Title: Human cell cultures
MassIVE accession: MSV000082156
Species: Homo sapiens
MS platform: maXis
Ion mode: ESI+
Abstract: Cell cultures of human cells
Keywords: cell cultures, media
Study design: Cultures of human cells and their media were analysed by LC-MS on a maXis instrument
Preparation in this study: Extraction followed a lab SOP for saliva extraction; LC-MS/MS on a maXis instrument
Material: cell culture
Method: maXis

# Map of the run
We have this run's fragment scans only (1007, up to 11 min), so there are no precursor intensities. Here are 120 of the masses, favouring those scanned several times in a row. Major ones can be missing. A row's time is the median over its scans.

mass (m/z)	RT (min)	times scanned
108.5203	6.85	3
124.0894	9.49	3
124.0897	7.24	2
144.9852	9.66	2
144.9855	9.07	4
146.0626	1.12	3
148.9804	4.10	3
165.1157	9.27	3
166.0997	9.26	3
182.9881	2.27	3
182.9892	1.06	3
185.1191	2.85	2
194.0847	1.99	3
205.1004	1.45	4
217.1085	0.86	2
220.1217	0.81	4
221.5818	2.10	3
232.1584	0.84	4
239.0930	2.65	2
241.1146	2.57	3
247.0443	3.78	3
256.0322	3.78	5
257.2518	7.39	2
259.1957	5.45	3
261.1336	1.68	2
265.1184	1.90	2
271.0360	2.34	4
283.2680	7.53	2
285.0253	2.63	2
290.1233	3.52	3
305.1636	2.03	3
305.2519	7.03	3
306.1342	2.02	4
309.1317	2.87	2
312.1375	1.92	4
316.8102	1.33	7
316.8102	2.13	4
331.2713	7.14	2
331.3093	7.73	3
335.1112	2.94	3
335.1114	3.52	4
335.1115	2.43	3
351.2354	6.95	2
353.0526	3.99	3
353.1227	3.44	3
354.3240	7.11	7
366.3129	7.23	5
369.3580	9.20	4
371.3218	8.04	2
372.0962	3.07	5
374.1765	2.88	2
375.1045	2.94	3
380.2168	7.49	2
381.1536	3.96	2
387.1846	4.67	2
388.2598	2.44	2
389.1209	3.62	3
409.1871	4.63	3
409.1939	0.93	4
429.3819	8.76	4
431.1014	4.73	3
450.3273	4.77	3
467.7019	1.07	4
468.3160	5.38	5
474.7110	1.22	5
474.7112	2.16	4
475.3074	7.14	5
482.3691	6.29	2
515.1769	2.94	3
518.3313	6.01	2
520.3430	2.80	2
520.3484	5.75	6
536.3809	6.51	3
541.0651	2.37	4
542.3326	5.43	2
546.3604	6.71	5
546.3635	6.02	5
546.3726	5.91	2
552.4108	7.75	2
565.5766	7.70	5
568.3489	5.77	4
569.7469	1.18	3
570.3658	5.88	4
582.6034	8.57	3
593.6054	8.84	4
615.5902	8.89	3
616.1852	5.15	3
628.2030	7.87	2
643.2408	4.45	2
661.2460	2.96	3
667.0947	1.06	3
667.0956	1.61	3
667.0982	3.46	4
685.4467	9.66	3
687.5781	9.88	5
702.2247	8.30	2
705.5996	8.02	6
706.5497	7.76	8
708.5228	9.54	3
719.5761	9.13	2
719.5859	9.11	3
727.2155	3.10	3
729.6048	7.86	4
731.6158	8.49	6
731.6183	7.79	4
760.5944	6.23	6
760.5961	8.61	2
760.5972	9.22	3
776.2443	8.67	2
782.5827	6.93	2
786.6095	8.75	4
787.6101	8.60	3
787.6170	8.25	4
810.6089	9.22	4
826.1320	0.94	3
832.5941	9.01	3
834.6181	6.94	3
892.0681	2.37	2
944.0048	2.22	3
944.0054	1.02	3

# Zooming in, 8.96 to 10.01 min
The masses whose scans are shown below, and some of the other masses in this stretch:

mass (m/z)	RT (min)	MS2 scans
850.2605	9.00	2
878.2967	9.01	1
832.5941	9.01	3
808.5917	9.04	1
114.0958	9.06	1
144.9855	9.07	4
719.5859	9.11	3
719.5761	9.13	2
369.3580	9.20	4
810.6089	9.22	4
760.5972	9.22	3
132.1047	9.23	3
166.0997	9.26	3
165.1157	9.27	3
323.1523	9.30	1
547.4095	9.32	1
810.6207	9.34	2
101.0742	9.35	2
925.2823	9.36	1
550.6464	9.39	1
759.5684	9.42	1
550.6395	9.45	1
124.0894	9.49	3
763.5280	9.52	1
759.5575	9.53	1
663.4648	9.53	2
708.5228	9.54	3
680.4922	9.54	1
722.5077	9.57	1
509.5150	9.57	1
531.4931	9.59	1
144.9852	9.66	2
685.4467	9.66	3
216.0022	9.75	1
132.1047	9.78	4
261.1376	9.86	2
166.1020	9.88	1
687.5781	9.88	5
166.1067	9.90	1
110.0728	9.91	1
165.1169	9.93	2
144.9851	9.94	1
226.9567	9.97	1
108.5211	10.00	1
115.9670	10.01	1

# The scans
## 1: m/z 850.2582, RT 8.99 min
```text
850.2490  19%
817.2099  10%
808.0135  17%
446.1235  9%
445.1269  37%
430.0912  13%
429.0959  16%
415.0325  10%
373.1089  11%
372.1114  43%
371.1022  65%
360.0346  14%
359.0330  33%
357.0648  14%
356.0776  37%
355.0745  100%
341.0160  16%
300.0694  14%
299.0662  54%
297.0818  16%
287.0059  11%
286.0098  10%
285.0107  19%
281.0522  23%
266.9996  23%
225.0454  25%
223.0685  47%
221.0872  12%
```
Reads as siloxane background ion. Estimated probability 0.95.

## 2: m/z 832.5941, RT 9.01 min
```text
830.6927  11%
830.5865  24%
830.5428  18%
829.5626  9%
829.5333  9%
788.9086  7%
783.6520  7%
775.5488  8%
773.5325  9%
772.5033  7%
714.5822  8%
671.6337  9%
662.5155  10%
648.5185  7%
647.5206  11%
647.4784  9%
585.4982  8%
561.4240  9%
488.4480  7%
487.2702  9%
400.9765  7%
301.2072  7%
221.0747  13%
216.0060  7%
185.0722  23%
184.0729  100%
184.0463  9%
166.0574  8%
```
Assigned product ions: 671.6337 C45H83O3+, 488.4480 C32H58NO2+, 216.0060 C7H7NO5P+, 184.0729 C5H15NO4P+. Lipid: PC 40:7 (C48H82NO8P, [M+H]+).

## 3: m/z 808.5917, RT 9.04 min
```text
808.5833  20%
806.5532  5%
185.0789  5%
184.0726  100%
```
Tentative composition C44H84NNaO8P+. This ion alone may not settle the call. Estimated probability 0.78.

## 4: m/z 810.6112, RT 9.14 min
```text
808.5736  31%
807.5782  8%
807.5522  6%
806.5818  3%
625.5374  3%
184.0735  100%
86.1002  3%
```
Lipid: PC 38:4 (C46H84NO8P, [M+H]+).

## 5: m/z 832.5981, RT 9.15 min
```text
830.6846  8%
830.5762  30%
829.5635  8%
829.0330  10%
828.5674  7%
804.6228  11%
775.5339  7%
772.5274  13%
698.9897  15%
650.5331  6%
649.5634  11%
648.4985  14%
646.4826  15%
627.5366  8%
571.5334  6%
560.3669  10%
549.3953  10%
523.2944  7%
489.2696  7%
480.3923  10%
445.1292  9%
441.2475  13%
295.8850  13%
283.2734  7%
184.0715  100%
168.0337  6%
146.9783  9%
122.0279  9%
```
The ion is C46H84NNaO8P+. Estimated probability 0.92. Class: Glycerophospholipids. This ion alone may not settle the call.

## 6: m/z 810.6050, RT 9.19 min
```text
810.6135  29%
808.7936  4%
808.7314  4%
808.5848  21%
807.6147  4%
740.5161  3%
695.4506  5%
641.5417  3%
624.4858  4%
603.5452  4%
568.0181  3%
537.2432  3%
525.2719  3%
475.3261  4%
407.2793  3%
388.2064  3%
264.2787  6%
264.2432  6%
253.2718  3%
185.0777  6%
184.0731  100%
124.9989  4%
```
Level 3: PC 38:4 | C46H84NO8P | [M+H]+.

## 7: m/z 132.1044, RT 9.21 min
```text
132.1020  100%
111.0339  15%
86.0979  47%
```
Ion C6H14NO2+, likely [M+H]+ of C6H13NO2; structure open. Estimated probability 0.89. Class: Carboxylic acids and derivatives. This scan alone may not settle the call.
Chance of each structure for C6H13NO2 [M+H]+: Leucine, CC(C)CC(N)C(=O)O, p=0.41; Isoleucine, CCC(C)C(N)C(=O)O, p=0.07; something else, p=0.52

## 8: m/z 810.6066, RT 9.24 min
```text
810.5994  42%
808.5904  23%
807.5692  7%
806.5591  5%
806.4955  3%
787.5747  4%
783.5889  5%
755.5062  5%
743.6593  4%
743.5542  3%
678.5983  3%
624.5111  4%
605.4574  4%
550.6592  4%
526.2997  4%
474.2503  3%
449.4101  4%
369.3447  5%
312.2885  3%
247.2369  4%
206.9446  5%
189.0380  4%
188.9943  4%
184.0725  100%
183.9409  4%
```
Fragments are those of a phosphatidylcholine. Mass fits PC 38:4, C46H84NO8P, as [M+H]+. Sum composition; the individual chains are not resolved.

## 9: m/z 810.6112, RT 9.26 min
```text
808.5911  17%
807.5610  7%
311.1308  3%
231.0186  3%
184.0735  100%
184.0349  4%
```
[M+H]+ of PC 38:4, C46H84NO8P (rule-based lipid annotation).

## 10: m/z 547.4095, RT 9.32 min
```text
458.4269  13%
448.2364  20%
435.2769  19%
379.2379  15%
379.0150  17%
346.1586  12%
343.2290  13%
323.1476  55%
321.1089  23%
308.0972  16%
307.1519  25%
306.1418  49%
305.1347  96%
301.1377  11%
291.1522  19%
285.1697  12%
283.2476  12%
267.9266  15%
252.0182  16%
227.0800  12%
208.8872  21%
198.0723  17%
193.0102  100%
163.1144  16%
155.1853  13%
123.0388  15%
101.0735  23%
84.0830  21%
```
The ion is C33H55O6+. This scan alone may not settle the call. Some main peaks are unassigned, so the spectrum may be mixed.

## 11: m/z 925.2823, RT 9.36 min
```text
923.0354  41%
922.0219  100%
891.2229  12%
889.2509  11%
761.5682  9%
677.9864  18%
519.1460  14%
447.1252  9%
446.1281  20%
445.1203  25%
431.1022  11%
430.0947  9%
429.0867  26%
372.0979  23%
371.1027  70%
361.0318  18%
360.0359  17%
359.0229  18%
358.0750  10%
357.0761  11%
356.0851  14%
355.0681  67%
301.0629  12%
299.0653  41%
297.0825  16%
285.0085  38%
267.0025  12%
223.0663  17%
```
Reads as siloxane background ion. Estimated probability 0.95.

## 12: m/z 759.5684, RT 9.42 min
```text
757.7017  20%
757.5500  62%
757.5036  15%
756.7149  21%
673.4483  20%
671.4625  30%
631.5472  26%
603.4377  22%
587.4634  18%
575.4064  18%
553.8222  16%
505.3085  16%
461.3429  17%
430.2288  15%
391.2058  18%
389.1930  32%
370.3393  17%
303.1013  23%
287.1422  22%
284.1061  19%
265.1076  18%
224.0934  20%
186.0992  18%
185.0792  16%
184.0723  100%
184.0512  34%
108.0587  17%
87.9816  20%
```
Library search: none. Ranked ion formulas (unconfirmed): C41H80N2O8P+, score 0.09.

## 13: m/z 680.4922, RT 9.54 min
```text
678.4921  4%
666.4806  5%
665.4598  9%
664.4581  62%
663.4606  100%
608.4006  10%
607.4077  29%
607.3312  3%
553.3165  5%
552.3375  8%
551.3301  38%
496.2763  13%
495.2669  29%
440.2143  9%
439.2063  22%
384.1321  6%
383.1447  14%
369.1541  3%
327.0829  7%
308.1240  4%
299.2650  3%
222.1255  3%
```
Tentative composition C42H67NO4P+. This scan alone may not settle the call. Estimated probability 0.59.

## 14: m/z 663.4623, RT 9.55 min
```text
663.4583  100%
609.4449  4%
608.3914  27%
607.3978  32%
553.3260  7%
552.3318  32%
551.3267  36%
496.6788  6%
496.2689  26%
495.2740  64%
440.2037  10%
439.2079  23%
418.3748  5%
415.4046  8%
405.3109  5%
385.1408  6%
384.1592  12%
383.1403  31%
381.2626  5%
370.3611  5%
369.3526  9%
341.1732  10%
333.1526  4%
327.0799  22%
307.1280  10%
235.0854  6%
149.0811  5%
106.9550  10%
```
Assigned product ions: 607.3978 C38H56O4P+, 551.3267 C34H48O4P+, 383.1403 C22H24O4P+. [M+H]+ of C42H63O4P, probably Tris(2,4-di-tert-butylphenyl)phosphate, CC(C)(C)c1ccc(OP(=O)(Oc2ccc(C(C)(C)C)cc2C(C)(C)C)Oc2ccc(C(C)(C)C)cc2C(C)(C)C)c(C(C)(C)C)c1.

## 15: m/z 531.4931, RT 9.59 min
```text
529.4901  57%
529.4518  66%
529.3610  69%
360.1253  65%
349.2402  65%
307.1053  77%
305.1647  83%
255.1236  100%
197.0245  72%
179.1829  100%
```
Tentative composition C32H64N2NaO2+. This ion alone may not settle the call.

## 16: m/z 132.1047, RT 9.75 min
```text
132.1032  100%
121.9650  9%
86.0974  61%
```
Ion C6H14NO2+, likely [M+H]+ of C6H13NO2; structure open. Estimated probability 0.97.
Chance of each structure for C6H13NO2 [M+H]+: Leucine, CC(C)CC(N)C(=O)O, p=0.25; Isoleucine, CCC(C)C(N)C(=O)O, p=0.08; something else, p=0.67

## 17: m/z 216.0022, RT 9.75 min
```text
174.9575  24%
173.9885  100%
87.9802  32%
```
Reads as inorganic or metal-containing ion. Estimated probability 0.80.

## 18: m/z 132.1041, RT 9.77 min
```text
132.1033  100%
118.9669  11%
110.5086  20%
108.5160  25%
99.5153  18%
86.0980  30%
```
The ion is C6H14NO2+. This scan alone may not settle the call.

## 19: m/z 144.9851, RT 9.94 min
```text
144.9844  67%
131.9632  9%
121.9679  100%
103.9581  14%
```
Tentative composition C5H2N2NaS+. This scan alone may not settle the call. Some main peaks are unassigned, so the spectrum may be mixed.

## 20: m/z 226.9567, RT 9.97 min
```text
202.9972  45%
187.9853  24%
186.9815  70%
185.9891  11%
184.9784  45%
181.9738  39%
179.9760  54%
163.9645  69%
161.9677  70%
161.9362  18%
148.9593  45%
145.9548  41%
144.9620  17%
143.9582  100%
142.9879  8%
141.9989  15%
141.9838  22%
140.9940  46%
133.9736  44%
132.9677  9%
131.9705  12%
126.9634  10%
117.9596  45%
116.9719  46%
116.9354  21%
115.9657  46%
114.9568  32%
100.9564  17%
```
Reads as inorganic or metal-containing ion. This scan alone may not settle the call. Estimated probability 0.78.

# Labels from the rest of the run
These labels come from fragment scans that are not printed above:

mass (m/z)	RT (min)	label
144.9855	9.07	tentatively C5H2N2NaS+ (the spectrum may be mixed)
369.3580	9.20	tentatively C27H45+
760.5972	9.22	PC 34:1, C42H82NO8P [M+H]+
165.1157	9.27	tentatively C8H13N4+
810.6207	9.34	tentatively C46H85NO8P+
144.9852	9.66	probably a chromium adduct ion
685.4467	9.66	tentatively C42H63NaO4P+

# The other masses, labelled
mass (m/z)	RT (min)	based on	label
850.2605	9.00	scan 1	probably a siloxane background ion
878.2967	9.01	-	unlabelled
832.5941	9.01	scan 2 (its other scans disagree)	PC 40:7, C48H82NO8P [M+H]+
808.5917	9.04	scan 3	tentatively C44H84NNaO8P+
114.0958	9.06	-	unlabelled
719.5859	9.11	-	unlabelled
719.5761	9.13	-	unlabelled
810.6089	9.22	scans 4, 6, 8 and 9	PC 38:4, C46H84NO8P [M+H]+
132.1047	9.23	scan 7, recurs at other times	probably C6H13NO2 [M+H]+ (perhaps background, or a peak's tail)
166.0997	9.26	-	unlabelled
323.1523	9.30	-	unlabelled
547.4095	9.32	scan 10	probably C33H55O6+ (the spectrum may be mixed)
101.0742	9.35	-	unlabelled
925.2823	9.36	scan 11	probably a siloxane background ion
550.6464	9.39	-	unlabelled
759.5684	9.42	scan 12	unlabelled
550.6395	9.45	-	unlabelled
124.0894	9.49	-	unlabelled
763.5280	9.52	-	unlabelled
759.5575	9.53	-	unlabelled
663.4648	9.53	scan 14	likely Tris(2,4-di-tert-butylphenyl)phosphate, C42H63O4P [M+H]+, usually a lab contaminant
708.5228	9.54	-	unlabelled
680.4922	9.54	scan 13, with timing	probably [M+NH4]+ of the molecule that gives 663.4648 (likely Tris(2,4-di-tert-butylphenyl)phosphate), usually a lab contaminant
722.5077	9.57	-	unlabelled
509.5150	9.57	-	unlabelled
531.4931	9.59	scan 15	tentatively C32H64N2NaO2+
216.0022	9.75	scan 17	probably an inorganic or metal-containing ion
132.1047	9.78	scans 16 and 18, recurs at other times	probably C6H13NO2 [M+H]+ (perhaps background, or a peak's tail)
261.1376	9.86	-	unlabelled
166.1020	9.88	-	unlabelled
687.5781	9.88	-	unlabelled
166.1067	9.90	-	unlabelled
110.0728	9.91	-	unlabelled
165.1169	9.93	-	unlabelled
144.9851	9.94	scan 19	tentatively C5H2N2NaS+ (the spectrum may be mixed)
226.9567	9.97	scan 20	probably an inorganic or metal-containing ion
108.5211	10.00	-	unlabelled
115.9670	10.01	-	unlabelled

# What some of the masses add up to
- At 9.53 min, 2 masses probably come from one molecule, likely Tris(2,4-di-tert-butylphenyl)phosphate (C42H63O4P), usually a lab contaminant: 663.4648 [M+H]+ and 680.4922 [M+NH4]+.